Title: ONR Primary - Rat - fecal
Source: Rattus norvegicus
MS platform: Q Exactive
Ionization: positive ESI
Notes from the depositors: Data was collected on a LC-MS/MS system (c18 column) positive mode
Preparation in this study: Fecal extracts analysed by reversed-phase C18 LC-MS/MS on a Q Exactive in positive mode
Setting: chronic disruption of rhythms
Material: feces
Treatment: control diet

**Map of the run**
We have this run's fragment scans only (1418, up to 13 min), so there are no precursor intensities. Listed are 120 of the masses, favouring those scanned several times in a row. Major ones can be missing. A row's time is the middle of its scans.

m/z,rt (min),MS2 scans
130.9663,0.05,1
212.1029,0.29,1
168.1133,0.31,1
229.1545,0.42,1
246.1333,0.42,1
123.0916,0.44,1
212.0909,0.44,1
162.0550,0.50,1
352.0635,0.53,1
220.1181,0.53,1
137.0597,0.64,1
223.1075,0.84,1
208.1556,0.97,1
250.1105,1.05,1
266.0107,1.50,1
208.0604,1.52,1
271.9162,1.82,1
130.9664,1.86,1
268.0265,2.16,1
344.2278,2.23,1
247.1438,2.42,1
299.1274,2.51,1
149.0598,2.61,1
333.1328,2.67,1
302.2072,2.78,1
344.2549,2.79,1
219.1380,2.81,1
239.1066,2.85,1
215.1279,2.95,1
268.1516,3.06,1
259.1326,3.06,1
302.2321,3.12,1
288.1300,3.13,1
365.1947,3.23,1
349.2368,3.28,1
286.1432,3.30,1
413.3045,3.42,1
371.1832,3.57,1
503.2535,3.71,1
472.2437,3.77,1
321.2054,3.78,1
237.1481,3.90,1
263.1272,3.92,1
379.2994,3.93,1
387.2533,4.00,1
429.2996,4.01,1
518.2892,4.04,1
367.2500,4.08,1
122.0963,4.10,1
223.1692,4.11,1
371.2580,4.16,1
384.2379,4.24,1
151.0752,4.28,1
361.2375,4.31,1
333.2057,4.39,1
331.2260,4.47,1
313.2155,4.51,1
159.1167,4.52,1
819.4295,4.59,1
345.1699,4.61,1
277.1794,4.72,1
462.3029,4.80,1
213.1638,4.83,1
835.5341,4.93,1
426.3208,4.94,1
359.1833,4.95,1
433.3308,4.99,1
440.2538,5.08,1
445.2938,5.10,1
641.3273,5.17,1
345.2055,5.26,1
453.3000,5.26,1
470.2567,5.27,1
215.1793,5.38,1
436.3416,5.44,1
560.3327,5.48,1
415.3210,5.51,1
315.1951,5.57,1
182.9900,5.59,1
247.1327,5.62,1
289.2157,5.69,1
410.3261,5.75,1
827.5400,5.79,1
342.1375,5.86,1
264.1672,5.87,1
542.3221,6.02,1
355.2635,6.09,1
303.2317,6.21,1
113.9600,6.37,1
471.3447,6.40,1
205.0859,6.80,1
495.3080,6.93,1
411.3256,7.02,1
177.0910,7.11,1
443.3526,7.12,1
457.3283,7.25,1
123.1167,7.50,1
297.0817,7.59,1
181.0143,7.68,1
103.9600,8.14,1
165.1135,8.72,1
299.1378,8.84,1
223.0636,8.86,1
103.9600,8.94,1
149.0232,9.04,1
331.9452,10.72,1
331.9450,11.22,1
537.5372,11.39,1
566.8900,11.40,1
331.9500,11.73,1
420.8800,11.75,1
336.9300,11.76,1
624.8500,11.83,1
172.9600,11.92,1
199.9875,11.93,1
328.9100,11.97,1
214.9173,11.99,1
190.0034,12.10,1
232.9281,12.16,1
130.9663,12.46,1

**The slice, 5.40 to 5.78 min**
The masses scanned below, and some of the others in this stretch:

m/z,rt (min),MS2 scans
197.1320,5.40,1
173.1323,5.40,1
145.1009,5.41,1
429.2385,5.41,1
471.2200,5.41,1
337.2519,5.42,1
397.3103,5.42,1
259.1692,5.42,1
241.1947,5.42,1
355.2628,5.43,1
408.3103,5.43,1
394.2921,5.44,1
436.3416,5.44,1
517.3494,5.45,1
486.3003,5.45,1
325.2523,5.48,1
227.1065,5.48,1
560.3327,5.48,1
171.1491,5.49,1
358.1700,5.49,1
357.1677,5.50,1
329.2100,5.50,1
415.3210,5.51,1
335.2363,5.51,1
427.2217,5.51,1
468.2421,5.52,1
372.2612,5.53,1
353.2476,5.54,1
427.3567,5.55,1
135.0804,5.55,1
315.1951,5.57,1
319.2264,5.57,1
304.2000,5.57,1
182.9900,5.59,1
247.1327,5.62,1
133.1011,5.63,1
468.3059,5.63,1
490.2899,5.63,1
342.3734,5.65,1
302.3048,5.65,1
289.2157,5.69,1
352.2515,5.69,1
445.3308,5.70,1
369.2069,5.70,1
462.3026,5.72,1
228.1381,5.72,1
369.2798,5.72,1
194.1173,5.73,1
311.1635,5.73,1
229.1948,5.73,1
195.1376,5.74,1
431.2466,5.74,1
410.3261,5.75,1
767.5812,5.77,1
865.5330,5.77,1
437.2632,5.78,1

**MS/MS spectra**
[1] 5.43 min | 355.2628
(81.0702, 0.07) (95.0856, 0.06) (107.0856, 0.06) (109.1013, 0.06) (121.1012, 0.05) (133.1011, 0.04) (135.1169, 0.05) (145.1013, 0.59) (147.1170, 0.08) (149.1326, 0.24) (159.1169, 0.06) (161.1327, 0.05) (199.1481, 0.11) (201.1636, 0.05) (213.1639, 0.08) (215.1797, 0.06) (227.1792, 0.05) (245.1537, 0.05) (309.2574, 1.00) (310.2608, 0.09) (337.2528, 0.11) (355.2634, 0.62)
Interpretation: Ion formula C24H35O2+; adduct and structure open. Class: Steroids and steroid derivatives.
Peak formulas, by exact mass: m/z 81.0702 C6H9+; m/z 95.0856 C7H11+; m/z 107.0856 C8H11+; m/z 109.1013 C8H13+; m/z 121.1012 C9H13+; m/z 133.1011 C10H13+; m/z 135.1169 C10H15+; m/z 145.1013 C11H13+; m/z 147.1170 C11H15+; m/z 149.1326 C11H17+; m/z 159.1169 C12H15+ loss of C12H20O2; m/z 161.1327 C12H17+ loss of C12H18O2; m/z 199.1481 C15H19+ loss of C9H16O2; m/z 201.1636 C15H21+ loss of C9H14O2; m/z 213.1639 C16H21+ loss of C8H14O2; m/z 215.1797 C16H23+ loss of C8H12O2; m/z 227.1792 C17H23+ loss of C7H12O2; m/z 245.1537 C16H21O2+ loss of C8H14; m/z 309.2574 C23H33+ loss of CH2O2; m/z 337.2528 C24H33O+ loss of H2O; m/z 355.2634 C24H35O2+ precursor

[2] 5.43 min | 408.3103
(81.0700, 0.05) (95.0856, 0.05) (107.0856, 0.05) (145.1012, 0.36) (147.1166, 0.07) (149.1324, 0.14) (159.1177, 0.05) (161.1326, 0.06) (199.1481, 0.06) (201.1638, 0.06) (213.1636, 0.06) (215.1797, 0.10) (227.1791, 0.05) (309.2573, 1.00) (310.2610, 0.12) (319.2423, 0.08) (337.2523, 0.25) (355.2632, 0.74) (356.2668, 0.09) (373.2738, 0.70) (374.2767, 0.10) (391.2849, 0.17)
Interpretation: Tentative: 12-Ketolithocholic acid (C24H38O4, [M+NH4]+), CC(CCC(=O)O)C1CCC2C3CCC4CC(O)CCC4(C)C3CC(=O)C12C, or a close isomer. Class: Steroids and steroid derivatives.
Peak formulas, by exact mass: m/z 81.0700 C6H9+; m/z 95.0856 C7H11+; m/z 107.0856 C8H11+; m/z 145.1012 C11H13+; m/z 147.1166 C11H15+; m/z 149.1324 C11H17+; m/z 159.1177 C12H15+; m/z 161.1326 C12H17+; m/z 199.1481 C15H19+; m/z 201.1638 C15H21+; m/z 213.1636 C16H21+; m/z 215.1797 C16H23+ loss of C8H19NO4; m/z 309.2573 C23H33+; m/z 337.2523 C24H33O+; m/z 355.2632 C24H35O2+ loss of 2 H2O + NH3; m/z 373.2738 C24H37O3+ loss of H2O + NH3; m/z 391.2849 C24H39O4+ loss of NH3

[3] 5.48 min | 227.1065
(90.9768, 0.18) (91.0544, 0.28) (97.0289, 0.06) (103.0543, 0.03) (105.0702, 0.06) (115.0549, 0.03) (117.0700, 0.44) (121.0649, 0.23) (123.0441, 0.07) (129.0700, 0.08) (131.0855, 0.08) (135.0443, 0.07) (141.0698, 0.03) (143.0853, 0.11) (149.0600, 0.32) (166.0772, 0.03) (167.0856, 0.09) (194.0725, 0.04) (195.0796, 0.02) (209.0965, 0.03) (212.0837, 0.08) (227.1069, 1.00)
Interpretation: Ion formula C15H15O2+; adduct and structure open.
Peak formulas, by exact mass: m/z 91.0544 C7H7+ loss of C8H8O2; m/z 97.0289 C5H5O2+ loss of C10H10; m/z 103.0543 C8H7+ loss of C7H8O2; m/z 105.0702 C8H9+ loss of C7H6O2; m/z 115.0549 C9H7+ loss of C6H8O2; m/z 117.0700 C9H9+ loss of C6H6O2; m/z 121.0649 C8H9O+ loss of C7H6O; m/z 123.0441 C7H7O2+ loss of C8H8; m/z 129.0700 C10H9+ loss of C5H6O2; m/z 131.0855 C10H11+ loss of C5H4O2; m/z 135.0443 C8H7O2+ loss of C7H8; m/z 141.0698 C11H9+ loss of C4H6O2; m/z 143.0853 C11H11+ loss of C4H4O2; m/z 149.0600 C9H9O2+ loss of C6H6; m/z 167.0856 C13H11+ loss of C2H4O2; m/z 195.0796 C14H11O+ loss of CH4O; m/z 209.0965 C15H13O+ loss of H2O; m/z 212.0837 C14H12O2+•; m/z 227.1069 C15H15O2+ precursor

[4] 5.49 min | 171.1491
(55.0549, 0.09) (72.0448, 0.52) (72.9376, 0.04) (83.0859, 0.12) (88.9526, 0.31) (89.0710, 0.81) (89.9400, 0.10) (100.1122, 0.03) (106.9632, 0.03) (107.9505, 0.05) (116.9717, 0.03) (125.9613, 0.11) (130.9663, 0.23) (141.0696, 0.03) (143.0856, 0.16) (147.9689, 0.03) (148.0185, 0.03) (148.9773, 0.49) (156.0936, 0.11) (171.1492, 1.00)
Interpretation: Ion formula C9H19N2O+; adduct and structure open.
Possible structures for C9H18N2O [M+H]+ (probability): 3-Cyclohexyl-1,1-dimethylurea, CN(C)C(=O)NC1CCCCC1, p=37%; none of these, p=63%
Peak formulas, by exact mass: m/z 55.0549 C4H7+ loss of C5H12N2O; m/z 72.0448 C3H6NO+ loss of C6H13N; m/z 83.0859 C6H11+ loss of C3H8N2O; m/z 89.0710 C3H9N2O+ loss of C6H10; m/z 171.1492 C9H19N2O+ precursor

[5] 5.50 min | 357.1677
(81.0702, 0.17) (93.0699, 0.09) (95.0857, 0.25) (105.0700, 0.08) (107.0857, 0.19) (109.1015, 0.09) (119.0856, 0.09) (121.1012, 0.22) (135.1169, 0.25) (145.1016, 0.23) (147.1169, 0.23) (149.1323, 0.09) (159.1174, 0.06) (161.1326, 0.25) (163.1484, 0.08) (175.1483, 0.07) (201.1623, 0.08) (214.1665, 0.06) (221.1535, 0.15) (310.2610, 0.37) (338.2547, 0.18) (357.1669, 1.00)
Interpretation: Tentative composition C19H26NaO5+. Another ion of the same compound would help confirm this.
Peak formulas, by exact mass: m/z 81.0702 C6H9+; m/z 93.0699 C7H9+; m/z 95.0857 C7H11+; m/z 105.0700 C8H9+; m/z 107.0857 C8H11+; m/z 109.1015 C8H13+; m/z 119.0856 C9H11+; m/z 121.1012 C9H13+; m/z 135.1169 C10H15+; m/z 145.1016 C11H13+; m/z 147.1169 C11H15+; m/z 149.1323 C11H17+; m/z 159.1174 C12H15+ loss of C7H11NaO5; m/z 161.1326 C12H17+ loss of C7H9NaO5; m/z 163.1484 C12H19+ loss of C7H7NaO5; m/z 175.1483 C13H19+ loss of C6H7NaO5; m/z 221.1535 C14H21O2+ loss of C5H5NaO3; m/z 357.1669 C19H26NaO5+ precursor

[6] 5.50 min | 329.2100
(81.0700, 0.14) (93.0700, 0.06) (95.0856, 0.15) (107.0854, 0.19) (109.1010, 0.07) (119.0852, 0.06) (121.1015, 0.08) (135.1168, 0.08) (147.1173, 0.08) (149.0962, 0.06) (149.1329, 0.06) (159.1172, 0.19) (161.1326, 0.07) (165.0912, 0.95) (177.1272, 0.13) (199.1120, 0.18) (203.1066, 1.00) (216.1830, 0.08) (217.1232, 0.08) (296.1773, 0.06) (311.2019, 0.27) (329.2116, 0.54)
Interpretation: Ion formula C21H29O3+; adduct and structure open.
Peak formulas, by exact mass: m/z 81.0700 C6H9+; m/z 93.0700 C7H9+; m/z 95.0856 C7H11+; m/z 107.0854 C8H11+; m/z 109.1010 C8H13+; m/z 119.0852 C9H11+; m/z 121.1015 C9H13+; m/z 135.1168 C10H15+ loss of C11H14O3; m/z 147.1173 C11H15+ loss of C10H14O3; m/z 149.0962 C10H13O+ loss of C11H16O2; m/z 149.1329 C11H17+ loss of C10H12O3; m/z 159.1172 C12H15+ loss of C9H14O3; m/z 161.1326 C12H17+ loss of C9H12O3; m/z 165.0912 C10H13O2+ loss of C11H16O; m/z 177.1272 C12H17O+ loss of C9H12O2; m/z 199.1120 C14H15O+ loss of C7H14O2; m/z 203.1066 C13H15O2+ loss of C8H14O; m/z 217.1232 C14H17O2+ loss of C7H12O; m/z 311.2019 C21H27O2+ loss of H2O; m/z 329.2116 C21H29O3+ precursor

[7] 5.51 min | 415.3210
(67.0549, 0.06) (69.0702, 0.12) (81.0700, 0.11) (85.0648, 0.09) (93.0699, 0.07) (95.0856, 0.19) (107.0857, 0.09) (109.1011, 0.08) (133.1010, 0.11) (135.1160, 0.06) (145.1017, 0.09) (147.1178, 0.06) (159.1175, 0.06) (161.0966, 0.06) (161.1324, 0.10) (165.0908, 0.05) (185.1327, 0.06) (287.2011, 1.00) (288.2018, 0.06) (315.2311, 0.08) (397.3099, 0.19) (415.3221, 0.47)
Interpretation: Ion formula C27H43O3+; adduct and structure open. Class: Steroids and steroid derivatives.
Peak formulas, by exact mass: m/z 67.0549 C5H7+; m/z 69.0702 C5H9+; m/z 81.0700 C6H9+; m/z 85.0648 C5H9O+; m/z 93.0699 C7H9+; m/z 95.0856 C7H11+; m/z 107.0857 C8H11+; m/z 109.1011 C8H13+; m/z 133.1010 C10H13+; m/z 135.1160 C10H15+; m/z 145.1017 C11H13+; m/z 147.1178 C11H15+; m/z 159.1175 C12H15+; m/z 161.0966 C11H13O+; m/z 161.1324 C12H17+; m/z 165.0908 C10H13O2+; m/z 185.1327 C14H17+; m/z 287.2011 C19H27O2+ loss of C8H16O; m/z 315.2311 C21H31O2+ loss of C6H12O; m/z 397.3099 C27H41O2+ loss of H2O; m/z 415.3221 C27H43O3+ precursor

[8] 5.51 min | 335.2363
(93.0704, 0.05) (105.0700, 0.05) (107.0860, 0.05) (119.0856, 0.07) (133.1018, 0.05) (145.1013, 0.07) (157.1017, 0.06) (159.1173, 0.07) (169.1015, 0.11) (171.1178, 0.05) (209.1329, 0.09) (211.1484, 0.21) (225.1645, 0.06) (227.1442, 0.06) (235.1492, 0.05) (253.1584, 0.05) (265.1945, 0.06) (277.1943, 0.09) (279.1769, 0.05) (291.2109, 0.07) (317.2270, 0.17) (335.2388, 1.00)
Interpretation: Ion formula C24H31O+; adduct and structure open.
Peak formulas, by exact mass: m/z 93.0704 C7H9+; m/z 105.0700 C8H9+; m/z 107.0860 C8H11+; m/z 119.0856 C9H11+; m/z 133.1018 C10H13+; m/z 145.1013 C11H13+ loss of C13H18O; m/z 157.1017 C12H13+ loss of C12H18O; m/z 159.1173 C12H15+ loss of C12H16O; m/z 169.1015 C13H13+ loss of C11H18O; m/z 171.1178 C13H15+ loss of C11H16O; m/z 209.1329 C16H17+ loss of C8H14O; m/z 211.1484 C16H19+ loss of C8H12O; m/z 225.1645 C17H21+ loss of C7H10O; m/z 235.1492 C18H19+ loss of C6H12O; m/z 253.1584 C18H21O+ loss of C6H10; m/z 265.1945 C20H25+ loss of C4H6O; m/z 277.1943 C21H25+ loss of C3H6O; m/z 291.2109 C22H27+ loss of C2H4O; m/z 317.2270 C24H29+ loss of H2O; m/z 335.2388 C24H31O+ precursor

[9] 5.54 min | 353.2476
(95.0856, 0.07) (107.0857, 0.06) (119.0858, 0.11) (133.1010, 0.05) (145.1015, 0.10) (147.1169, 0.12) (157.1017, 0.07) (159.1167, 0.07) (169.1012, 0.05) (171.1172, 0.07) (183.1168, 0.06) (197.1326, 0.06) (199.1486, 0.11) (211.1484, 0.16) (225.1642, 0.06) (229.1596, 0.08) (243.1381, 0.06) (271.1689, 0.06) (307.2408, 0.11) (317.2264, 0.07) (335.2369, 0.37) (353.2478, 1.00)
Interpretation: Ion formula C24H33O2+; adduct and structure open. Class: Steroids and steroid derivatives.
Peak formulas, by exact mass: m/z 95.0856 C7H11+; m/z 107.0857 C8H11+; m/z 119.0858 C9H11+; m/z 133.1010 C10H13+; m/z 145.1015 C11H13+; m/z 147.1169 C11H15+; m/z 157.1017 C12H13+ loss of C12H20O2; m/z 159.1167 C12H15+ loss of C12H18O2; m/z 169.1012 C13H13+ loss of C11H20O2; m/z 171.1172 C13H15+ loss of C11H18O2; m/z 183.1168 C14H15+ loss of C10H18O2; m/z 197.1326 C15H17+ loss of C9H16O2; m/z 199.1486 C15H19+ loss of C9H14O2; m/z 211.1484 C16H19+ loss of C8H14O2; m/z 225.1642 C17H21+ loss of C7H12O2; m/z 229.1596 C16H21O+ loss of C8H12O; m/z 243.1381 C16H19O2+ loss of C8H14; m/z 271.1689 C18H23O2+ loss of C6H10; m/z 317.2264 C24H29+ loss of 2 H2O; m/z 335.2369 C24H31O+ loss of H2O; m/z 353.2478 C24H33O2+ precursor

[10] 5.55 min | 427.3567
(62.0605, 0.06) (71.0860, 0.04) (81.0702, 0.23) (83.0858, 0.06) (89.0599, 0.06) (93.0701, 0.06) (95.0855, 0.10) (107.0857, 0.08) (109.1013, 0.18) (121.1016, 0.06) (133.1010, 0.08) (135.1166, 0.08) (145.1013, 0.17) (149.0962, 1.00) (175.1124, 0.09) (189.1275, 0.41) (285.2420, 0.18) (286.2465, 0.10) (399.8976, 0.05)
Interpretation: Tentative composition C29H47O2+.
Peak formulas, by exact mass: m/z 71.0860 C5H11+; m/z 81.0702 C6H9+; m/z 83.0858 C6H11+; m/z 93.0701 C7H9+; m/z 95.0855 C7H11+; m/z 107.0857 C8H11+; m/z 109.1013 C8H13+; m/z 121.1016 C9H13+; m/z 133.1010 C10H13+; m/z 135.1166 C10H15+; m/z 145.1013 C11H13+; m/z 149.0962 C10H13O+; m/z 175.1124 C12H15O+; m/z 189.1275 C13H17O+

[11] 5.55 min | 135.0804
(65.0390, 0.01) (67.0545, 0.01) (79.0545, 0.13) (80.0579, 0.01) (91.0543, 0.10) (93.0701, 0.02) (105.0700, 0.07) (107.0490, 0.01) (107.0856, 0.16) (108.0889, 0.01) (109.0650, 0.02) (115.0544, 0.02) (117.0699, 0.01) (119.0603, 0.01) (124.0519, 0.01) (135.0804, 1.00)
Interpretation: Ion formula C9H11O+; adduct and structure open.
Peak formulas, by exact mass: m/z 65.0390 C5H5+ loss of C4H6O; m/z 67.0545 C5H7+ loss of C4H4O; m/z 79.0545 C6H7+ loss of C3H4O; m/z 91.0543 C7H7+ loss of C2H4O; m/z 93.0701 C7H9+ loss of C2H2O; m/z 105.0700 C8H9+ loss of CH2O; m/z 107.0856 C8H11+ loss of CO; m/z 109.0650 C7H9O+ loss of C2H2; m/z 135.0804 C9H11O+ precursor

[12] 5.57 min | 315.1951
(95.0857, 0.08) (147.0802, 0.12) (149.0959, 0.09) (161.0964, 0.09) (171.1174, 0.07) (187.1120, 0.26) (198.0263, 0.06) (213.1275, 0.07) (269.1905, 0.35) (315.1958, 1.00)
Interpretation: Ion formula C20H27O3+; adduct and structure open. Class: Prenol lipids.
Peak formulas, by exact mass: m/z 95.0857 C7H11+; m/z 147.0802 C10H11O+ loss of C10H16O2; m/z 149.0959 C10H13O+ loss of C10H14O2; m/z 161.0964 C11H13O+ loss of C9H14O2; m/z 171.1174 C13H15+ loss of C7H12O3; m/z 187.1120 C13H15O+ loss of C7H12O2; m/z 213.1275 C15H17O+ loss of C5H10O2; m/z 269.1905 C19H25O+ loss of CH2O2; m/z 315.1958 C20H27O3+ precursor

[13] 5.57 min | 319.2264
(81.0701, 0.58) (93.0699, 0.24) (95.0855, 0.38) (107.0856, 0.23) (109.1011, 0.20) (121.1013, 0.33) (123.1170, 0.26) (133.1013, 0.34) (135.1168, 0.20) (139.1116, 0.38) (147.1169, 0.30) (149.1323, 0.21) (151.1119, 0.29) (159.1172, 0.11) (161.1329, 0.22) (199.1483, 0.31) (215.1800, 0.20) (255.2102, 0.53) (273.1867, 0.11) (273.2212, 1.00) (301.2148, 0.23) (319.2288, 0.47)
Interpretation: Ion formula C20H31O3+; adduct and structure open.
Peak formulas, by exact mass: m/z 81.0701 C6H9+; m/z 93.0699 C7H9+; m/z 95.0855 C7H11+; m/z 107.0856 C8H11+; m/z 109.1011 C8H13+; m/z 121.1013 C9H13+ loss of C11H18O3; m/z 123.1170 C9H15+ loss of C11H16O3; m/z 133.1013 C10H13+ loss of C10H18O3; m/z 135.1168 C10H15+ loss of C10H16O3; m/z 139.1116 C9H15O+ loss of C11H16O2; m/z 147.1169 C11H15+ loss of C9H16O3; m/z 149.1323 C11H17+ loss of C9H14O3; m/z 151.1119 C10H15O+ loss of C10H16O2; m/z 159.1172 C12H15+ loss of C8H16O3; m/z 161.1329 C12H17+ loss of C8H14O3; m/z 199.1483 C15H19+ loss of C5H12O3; m/z 215.1800 C16H23+ loss of C4H8O3; m/z 255.2102 C19H27+ loss of CH2O2 + H2O; m/z 273.2212 C19H29O+ loss of CH2O2; m/z 319.2288 C20H31O3+ precursor

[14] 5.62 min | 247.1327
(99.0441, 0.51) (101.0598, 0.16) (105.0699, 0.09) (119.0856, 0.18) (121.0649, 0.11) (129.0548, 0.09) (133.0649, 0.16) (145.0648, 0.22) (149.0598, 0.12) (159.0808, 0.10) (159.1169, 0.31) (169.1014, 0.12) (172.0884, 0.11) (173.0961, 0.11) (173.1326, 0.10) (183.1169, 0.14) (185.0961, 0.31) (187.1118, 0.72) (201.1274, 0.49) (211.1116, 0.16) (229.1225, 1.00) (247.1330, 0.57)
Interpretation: Ion formula C15H19O3+; adduct and structure open.
Peak formulas, by exact mass: m/z 99.0441 C5H7O2+ loss of C10H12O; m/z 101.0598 C5H9O2+ loss of C10H10O; m/z 105.0699 C8H9+ loss of C7H10O3; m/z 119.0856 C9H11+ loss of C6H8O3; m/z 121.0649 C8H9O+ loss of C7H10O2; m/z 129.0548 C6H9O3+ loss of C9H10; m/z 133.0649 C9H9O+ loss of C6H10O2; m/z 145.0648 C10H9O+ loss of C5H10O2; m/z 149.0598 C9H9O2+ loss of C6H10O; m/z 159.0808 C11H11O+ loss of C4H8O2; m/z 159.1169 C12H15+ loss of C3H4O3; m/z 169.1014 C13H13+ loss of C2H6O3; m/z 172.0884 C12H12O+•; m/z 173.0961 C12H13O+ loss of C3H6O2; m/z 173.1326 C13H17+ loss of C2H2O3; m/z 183.1169 C14H15+ loss of CH2O2 + H2O; m/z 185.0961 C13H13O+ loss of C2H6O2; m/z 187.1118 C13H15O+ loss of C2H4O2; m/z 201.1274 C14H17O+ loss of CH2O2; m/z 211.1116 C15H15O+ loss of 2 H2O; m/z 229.1225 C15H17O2+ loss of H2O; m/z 247.1330 C15H19O3+ precursor

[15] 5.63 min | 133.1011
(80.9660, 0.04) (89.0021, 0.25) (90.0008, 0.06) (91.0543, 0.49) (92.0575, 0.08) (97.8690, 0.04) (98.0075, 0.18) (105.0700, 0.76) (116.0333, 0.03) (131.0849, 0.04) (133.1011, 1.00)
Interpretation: Ion formula C10H13+; adduct and structure open.
Peak formulas, by exact mass: m/z 91.0543 C7H7+ loss of C3H6; m/z 105.0700 C8H9+ loss of C2H4; m/z 133.1011 C10H13+ precursor

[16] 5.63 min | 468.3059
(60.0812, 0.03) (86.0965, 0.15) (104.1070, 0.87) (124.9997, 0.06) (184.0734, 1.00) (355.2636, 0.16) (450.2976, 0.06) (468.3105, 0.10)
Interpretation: LPC 14:0, C22H46NO7P, [M+H]+; lysophosphatidylcholine by its class-specific fragments.
Peak formulas, by exact mass: m/z 86.0965 C5H12N+; m/z 104.1070 C5H14NO+; m/z 124.9997 C2H6O4P+; m/z 184.0734 C5H15NO4P+; m/z 450.2976 C22H45NO6P+ loss of H2O; m/z 468.3105 C22H47NO7P+ precursor

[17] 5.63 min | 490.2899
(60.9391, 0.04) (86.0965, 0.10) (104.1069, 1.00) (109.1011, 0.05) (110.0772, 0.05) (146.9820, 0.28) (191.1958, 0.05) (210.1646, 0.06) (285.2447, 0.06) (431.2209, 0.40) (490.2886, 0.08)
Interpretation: C22H46NO7P, seen as [M+Na]+: LPC 14:0. (lysophosphatidylcholine).
Peak formulas, by exact mass: m/z 86.0965 C5H12N+; m/z 104.1069 C5H14NO+; m/z 146.9820 C2H5NaO4P+; m/z 490.2886 C22H46NNaO7P+ precursor

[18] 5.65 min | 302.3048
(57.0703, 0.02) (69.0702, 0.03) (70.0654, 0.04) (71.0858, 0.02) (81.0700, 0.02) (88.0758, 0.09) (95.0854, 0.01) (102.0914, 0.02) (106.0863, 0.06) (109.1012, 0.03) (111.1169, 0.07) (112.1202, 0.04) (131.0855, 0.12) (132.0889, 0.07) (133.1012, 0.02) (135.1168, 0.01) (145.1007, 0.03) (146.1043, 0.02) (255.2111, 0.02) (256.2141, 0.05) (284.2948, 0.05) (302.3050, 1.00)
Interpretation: Ion formula C18H40NO2+; adduct and structure open.
Peak formulas, by exact mass: m/z 57.0703 C4H9+; m/z 69.0702 C5H9+; m/z 71.0858 C5H11+; m/z 81.0700 C6H9+; m/z 95.0854 C7H11+; m/z 109.1012 C8H13+; m/z 111.1169 C8H15+; m/z 135.1168 C10H15+; m/z 284.2948 C18H38NO+ loss of H2O; m/z 302.3050 C18H40NO2+ precursor

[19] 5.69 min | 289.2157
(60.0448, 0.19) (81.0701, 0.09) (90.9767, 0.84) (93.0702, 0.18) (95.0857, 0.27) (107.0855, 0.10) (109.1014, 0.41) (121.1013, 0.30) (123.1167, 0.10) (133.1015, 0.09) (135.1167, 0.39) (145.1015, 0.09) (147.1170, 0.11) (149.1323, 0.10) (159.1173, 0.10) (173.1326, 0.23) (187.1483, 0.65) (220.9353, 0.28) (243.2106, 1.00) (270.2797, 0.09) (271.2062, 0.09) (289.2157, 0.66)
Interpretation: Ion formula C19H29O2+; adduct and structure open.
Peak formulas, by exact mass: m/z 81.0701 C6H9+; m/z 93.0702 C7H9+ loss of C12H20O2; m/z 95.0857 C7H11+ loss of C12H18O2; m/z 107.0855 C8H11+ loss of C11H18O2; m/z 109.1014 C8H13+ loss of C11H16O2; m/z 121.1013 C9H13+ loss of C10H16O2; m/z 123.1167 C9H15+ loss of C10H14O2; m/z 133.1015 C10H13+ loss of C9H16O2; m/z 135.1167 C10H15+ loss of C9H14O2; m/z 145.1015 C11H13+ loss of C8H16O2; m/z 147.1170 C11H15+ loss of C8H14O2; m/z 149.1323 C11H17+ loss of C8H12O2; m/z 159.1173 C12H15+ loss of C7H14O2; m/z 173.1326 C13H17+ loss of C6H12O2; m/z 187.1483 C14H19+ loss of C5H10O2; m/z 243.2106 C18H27+ loss of CH2O2; m/z 271.2062 C19H27O+ loss of H2O; m/z 289.2157 C19H29O2+ precursor

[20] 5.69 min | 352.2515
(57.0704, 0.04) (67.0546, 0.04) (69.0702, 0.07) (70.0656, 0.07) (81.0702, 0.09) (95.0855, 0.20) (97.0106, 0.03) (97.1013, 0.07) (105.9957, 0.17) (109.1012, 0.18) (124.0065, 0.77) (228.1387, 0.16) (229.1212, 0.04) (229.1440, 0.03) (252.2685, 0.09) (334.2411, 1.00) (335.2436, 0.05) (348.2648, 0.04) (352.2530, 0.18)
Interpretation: Likely formula C17H37NO4S ([M+H]+, ion C17H38NO4S+). Class: Organic sulfonic acids and derivatives.
Peak formulas, by exact mass: m/z 57.0704 C4H9+; m/z 67.0546 C5H7+; m/z 69.0702 C5H9+; m/z 70.0656 C4H8N+; m/z 81.0702 C6H9+; m/z 95.0855 C7H11+; m/z 97.1013 C7H13+; m/z 105.9957 C2H4NO2S+; m/z 109.1012 C8H13+; m/z 124.0065 C2H6NO3S+; m/z 252.2685 C17H34N+; m/z 334.2411 C17H36NO3S+ loss of H2O; m/z 352.2530 C17H38NO4S+ precursor

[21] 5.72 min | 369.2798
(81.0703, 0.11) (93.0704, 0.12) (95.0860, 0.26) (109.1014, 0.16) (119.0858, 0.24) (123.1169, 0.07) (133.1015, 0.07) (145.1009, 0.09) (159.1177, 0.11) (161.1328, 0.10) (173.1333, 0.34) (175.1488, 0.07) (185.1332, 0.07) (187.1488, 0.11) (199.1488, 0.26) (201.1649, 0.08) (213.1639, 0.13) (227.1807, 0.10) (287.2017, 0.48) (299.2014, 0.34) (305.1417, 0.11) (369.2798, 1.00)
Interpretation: Ion formula C25H37O2+; adduct and structure open.
Peak formulas, by exact mass: m/z 81.0703 C6H9+; m/z 93.0704 C7H9+; m/z 95.0860 C7H11+; m/z 109.1014 C8H13+; m/z 119.0858 C9H11+; m/z 123.1169 C9H15+; m/z 133.1015 C10H13+; m/z 145.1009 C11H13+; m/z 159.1177 C12H15+; m/z 161.1328 C12H17+; m/z 173.1333 C13H17+ loss of C12H20O2; m/z 175.1488 C13H19+ loss of C12H18O2; m/z 185.1332 C14H17+ loss of C11H20O2; m/z 187.1488 C14H19+ loss of C11H18O2; m/z 199.1488 C15H19+ loss of C10H18O2; m/z 213.1639 C16H21+ loss of C9H16O2; m/z 287.2017 C19H27O2+ loss of C6H10; m/z 299.2014 C20H27O2+ loss of C5H10; m/z 369.2798 C25H37O2+ precursor

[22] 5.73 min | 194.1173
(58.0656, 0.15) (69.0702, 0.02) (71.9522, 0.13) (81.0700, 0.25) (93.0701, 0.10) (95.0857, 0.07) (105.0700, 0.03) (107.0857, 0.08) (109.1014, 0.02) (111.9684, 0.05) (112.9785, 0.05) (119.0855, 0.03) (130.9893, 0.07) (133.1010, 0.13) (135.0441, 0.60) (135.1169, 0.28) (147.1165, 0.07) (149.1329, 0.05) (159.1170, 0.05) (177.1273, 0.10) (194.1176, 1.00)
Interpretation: Ion formula C11H16NO2+; adduct and structure open.
Peak formulas, by exact mass: m/z 58.0656 C3H8N+ loss of C8H8O2; m/z 81.0700 C6H9+ loss of C5H7NO2; m/z 93.0701 C7H9+ loss of C4H7NO2; m/z 95.0857 C7H11+ loss of C4H5NO2; m/z 105.0700 C8H9+ loss of C3H7NO2; m/z 107.0857 C8H11+ loss of C3H5NO2; m/z 119.0855 C9H11+ loss of C2H5NO2; m/z 133.1010 C10H13+ loss of CH3NO2; m/z 135.0441 C8H7O2+ loss of C3H9N; m/z 135.1169 C10H15+ loss of CHNO2; m/z 194.1176 C11H16NO2+ precursor

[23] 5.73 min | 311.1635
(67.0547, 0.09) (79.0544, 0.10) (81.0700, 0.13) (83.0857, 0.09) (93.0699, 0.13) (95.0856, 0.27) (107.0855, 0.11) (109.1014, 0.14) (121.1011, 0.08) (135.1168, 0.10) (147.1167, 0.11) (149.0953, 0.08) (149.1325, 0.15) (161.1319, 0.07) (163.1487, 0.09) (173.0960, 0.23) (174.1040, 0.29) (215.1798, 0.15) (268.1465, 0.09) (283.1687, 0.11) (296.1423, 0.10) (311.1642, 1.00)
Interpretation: Ion formula C20H23O3+; adduct and structure open.
Peak formulas, by exact mass: m/z 67.0547 C5H7+; m/z 79.0544 C6H7+; m/z 81.0700 C6H9+; m/z 83.0857 C6H11+; m/z 93.0699 C7H9+; m/z 95.0856 C7H11+; m/z 107.0855 C8H11+; m/z 109.1014 C8H13+; m/z 121.1011 C9H13+ loss of C11H10O3; m/z 135.1168 C10H15+ loss of C10H8O3; m/z 147.1167 C11H15+ loss of C9H8O3; m/z 149.0953 C10H13O+ loss of C10H10O2; m/z 149.1325 C11H17+ loss of C9H6O3; m/z 161.1319 C12H17+ loss of C8H6O3; m/z 163.1487 C12H19+ loss of C8H4O3; m/z 173.0960 C12H13O+ loss of C8H10O2; m/z 174.1040 C12H14O+•; m/z 268.1465 C18H20O2+•; m/z 283.1687 C19H23O2+ loss of CO; m/z 311.1642 C20H23O3+ precursor

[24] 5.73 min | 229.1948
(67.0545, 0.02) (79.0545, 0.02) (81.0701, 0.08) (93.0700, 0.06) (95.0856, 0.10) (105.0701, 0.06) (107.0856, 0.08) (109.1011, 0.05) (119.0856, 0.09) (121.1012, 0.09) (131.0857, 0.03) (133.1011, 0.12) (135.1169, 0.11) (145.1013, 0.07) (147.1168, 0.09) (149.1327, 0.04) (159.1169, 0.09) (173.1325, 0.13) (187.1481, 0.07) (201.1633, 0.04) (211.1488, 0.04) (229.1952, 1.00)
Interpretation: Ion formula C17H25+; adduct and structure open.
Peak formulas, by exact mass: m/z 67.0545 C5H7+ loss of C12H18; m/z 79.0545 C6H7+ loss of C11H18; m/z 81.0701 C6H9+ loss of C11H16; m/z 93.0700 C7H9+ loss of C10H16; m/z 95.0856 C7H11+ loss of C10H14; m/z 105.0701 C8H9+ loss of C9H16; m/z 107.0856 C8H11+ loss of C9H14; m/z 109.1011 C8H13+ loss of C9H12; m/z 119.0856 C9H11+ loss of C8H14; m/z 121.1012 C9H13+ loss of C8H12; m/z 131.0857 C10H11+ loss of C7H14; m/z 133.1011 C10H13+ loss of C7H12; m/z 135.1169 C10H15+ loss of C7H10; m/z 145.1013 C11H13+ loss of C6H12; m/z 147.1168 C11H15+ loss of C6H10; m/z 149.1327 C11H17+ loss of C6H8; m/z 159.1169 C12H15+ loss of C5H10; m/z 173.1325 C13H17+ loss of C4H8; m/z 187.1481 C14H19+ loss of C3H6; m/z 201.1633 C15H21+ loss of C2H4; m/z 229.1952 C17H25+ precursor

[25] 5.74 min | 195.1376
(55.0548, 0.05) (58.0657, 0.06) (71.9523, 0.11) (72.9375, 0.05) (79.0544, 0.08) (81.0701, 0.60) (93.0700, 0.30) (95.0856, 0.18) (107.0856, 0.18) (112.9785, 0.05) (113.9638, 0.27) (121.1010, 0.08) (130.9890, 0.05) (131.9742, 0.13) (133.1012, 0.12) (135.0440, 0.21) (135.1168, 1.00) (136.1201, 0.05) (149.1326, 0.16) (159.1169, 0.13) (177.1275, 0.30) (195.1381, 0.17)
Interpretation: Likely formula C12H18O2 ([M+H]+, ion C12H19O2+). Class: Lactones.
Peak formulas, by exact mass: m/z 55.0548 C4H7+ loss of C8H12O2; m/z 79.0544 C6H7+ loss of C6H12O2; m/z 81.0701 C6H9+ loss of C6H10O2; m/z 93.0700 C7H9+ loss of C5H10O2; m/z 95.0856 C7H11+ loss of C5H8O2; m/z 107.0856 C8H11+ loss of C4H8O2; m/z 121.1010 C9H13+ loss of C3H6O2; m/z 133.1012 C10H13+ loss of C2H6O2; m/z 135.1168 C10H15+ loss of C2H4O2; m/z 149.1326 C11H17+ loss of CH2O2; m/z 159.1169 C12H15+ loss of 2 H2O; m/z 177.1275 C12H17O+ loss of H2O; m/z 195.1381 C12H19O2+ precursor

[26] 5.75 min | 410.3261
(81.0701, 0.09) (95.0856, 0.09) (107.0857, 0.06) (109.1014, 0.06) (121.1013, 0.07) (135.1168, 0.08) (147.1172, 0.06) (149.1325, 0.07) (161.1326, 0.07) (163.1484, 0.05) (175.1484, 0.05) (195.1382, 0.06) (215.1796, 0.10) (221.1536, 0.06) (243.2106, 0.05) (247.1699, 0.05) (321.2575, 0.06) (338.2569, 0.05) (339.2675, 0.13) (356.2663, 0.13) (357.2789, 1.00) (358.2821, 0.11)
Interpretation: Putatively Deoxycholic acid (C24H40O4, [M+NH4]+): CC(CCC(=O)O)C1CCC2C3CCC4CC(O)CCC4(C)C3CC(O)C12C The isomer ChenoDeoxyCholic acid (CC(CCC(=O)O)C1CCC2C3C(O)CC4CC(O)CCC4(C)C3CCC12C) fits about as well. (Lipids and lipid-like molecules > Steroids and steroid derivatives).
Peak formulas, by exact mass: m/z 81.0701 C6H9+; m/z 95.0856 C7H11+; m/z 107.0857 C8H11+; m/z 109.1014 C8H13+; m/z 121.1013 C9H13+; m/z 135.1168 C10H15+; m/z 147.1172 C11H15+; m/z 149.1325 C11H17+; m/z 161.1326 C12H17+; m/z 163.1484 C12H19+; m/z 175.1484 C13H19+; m/z 195.1382 C12H19O2+; m/z 215.1796 C16H23+; m/z 221.1536 C14H21O2+ loss of C10H23NO2; m/z 321.2575 C24H33+; m/z 339.2675 C24H35O+; m/z 357.2789 C24H37O2+ loss of 2 H2O + NH3

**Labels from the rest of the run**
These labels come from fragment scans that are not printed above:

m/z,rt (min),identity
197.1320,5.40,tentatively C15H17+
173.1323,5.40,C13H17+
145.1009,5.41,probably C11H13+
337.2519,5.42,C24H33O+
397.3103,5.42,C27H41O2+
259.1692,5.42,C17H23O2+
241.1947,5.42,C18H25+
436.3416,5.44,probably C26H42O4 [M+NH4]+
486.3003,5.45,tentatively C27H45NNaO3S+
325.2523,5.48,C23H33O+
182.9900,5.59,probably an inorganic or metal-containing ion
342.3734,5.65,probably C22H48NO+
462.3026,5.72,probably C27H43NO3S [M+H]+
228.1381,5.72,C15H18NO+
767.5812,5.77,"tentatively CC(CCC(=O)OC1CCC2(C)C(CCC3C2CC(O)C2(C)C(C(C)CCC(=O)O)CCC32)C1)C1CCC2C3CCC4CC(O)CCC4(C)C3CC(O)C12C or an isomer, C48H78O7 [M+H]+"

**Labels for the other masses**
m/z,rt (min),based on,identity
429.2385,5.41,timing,probably [M+K]+ of the molecule that gives 408.3103 (tentatively 12-Ketolithocholic acid or an isomer)
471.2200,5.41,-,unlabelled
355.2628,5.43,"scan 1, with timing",probably [M+H-2H2O]+ of the molecule that gives 408.3103 (tentatively 12-Ketolithocholic acid or an isomer)
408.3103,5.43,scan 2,"tentatively 12-Ketolithocholic acid or an isomer, C24H38O4 [M+NH4]+"
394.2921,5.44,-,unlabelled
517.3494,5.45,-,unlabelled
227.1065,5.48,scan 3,C15H15O2+
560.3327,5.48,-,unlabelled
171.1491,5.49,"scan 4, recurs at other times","C9H19N2O+ (perhaps background, or a peak's tail)"
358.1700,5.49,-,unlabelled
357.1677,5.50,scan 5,tentatively C19H26NaO5+
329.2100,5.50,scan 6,C21H29O3+
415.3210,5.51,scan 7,C27H43O3+
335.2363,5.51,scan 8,C24H31O+
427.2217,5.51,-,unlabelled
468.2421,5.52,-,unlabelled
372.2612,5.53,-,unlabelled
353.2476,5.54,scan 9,C24H33O2+
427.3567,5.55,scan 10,tentatively C29H47O2+
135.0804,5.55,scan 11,C9H11O+
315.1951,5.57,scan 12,C20H27O3+
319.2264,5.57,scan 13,C20H31O3+
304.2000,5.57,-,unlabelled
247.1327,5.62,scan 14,C15H19O3+
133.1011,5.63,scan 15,C10H13+
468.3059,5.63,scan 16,"LPC 14:0, C22H46NO7P [M+H]+"
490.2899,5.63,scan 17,"putatively LPC 14:0, C22H46NO7P [M+Na]+"
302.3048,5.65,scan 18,C18H40NO2+
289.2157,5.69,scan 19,C19H29O2+
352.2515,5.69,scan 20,probably C17H37NO4S [M+H]+
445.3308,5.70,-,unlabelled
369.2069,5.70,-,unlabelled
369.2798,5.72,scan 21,C25H37O2+
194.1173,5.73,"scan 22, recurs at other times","C11H16NO2+ (perhaps background, or a peak's tail)"
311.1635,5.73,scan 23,C20H23O3+
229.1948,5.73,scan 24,C17H25+
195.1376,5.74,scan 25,probably C12H18O2 [M+H]+
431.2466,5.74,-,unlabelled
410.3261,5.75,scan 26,"putatively Deoxycholic acid or an isomer, C24H40O4 [M+NH4]+"
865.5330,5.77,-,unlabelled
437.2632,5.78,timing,probably [M+2Na-H]+ of the molecule that gives 410.3261 (putatively Deoxycholic acid or an isomer)

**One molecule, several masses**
- At 5.43 min, 3 masses probably come from one molecule, tentatively 12-Ketolithocholic acid or an isomer (C24H38O4): 408.3103 [M+NH4]+, 429.2385 [M+K]+ and 355.2628 [M+H-2H2O]+.
- At 5.75 min, 2 masses probably come from one molecule, putatively Deoxycholic acid or an isomer (C24H40O4): 410.3261 [M+NH4]+ and 437.2632 [M+2Na-H]+.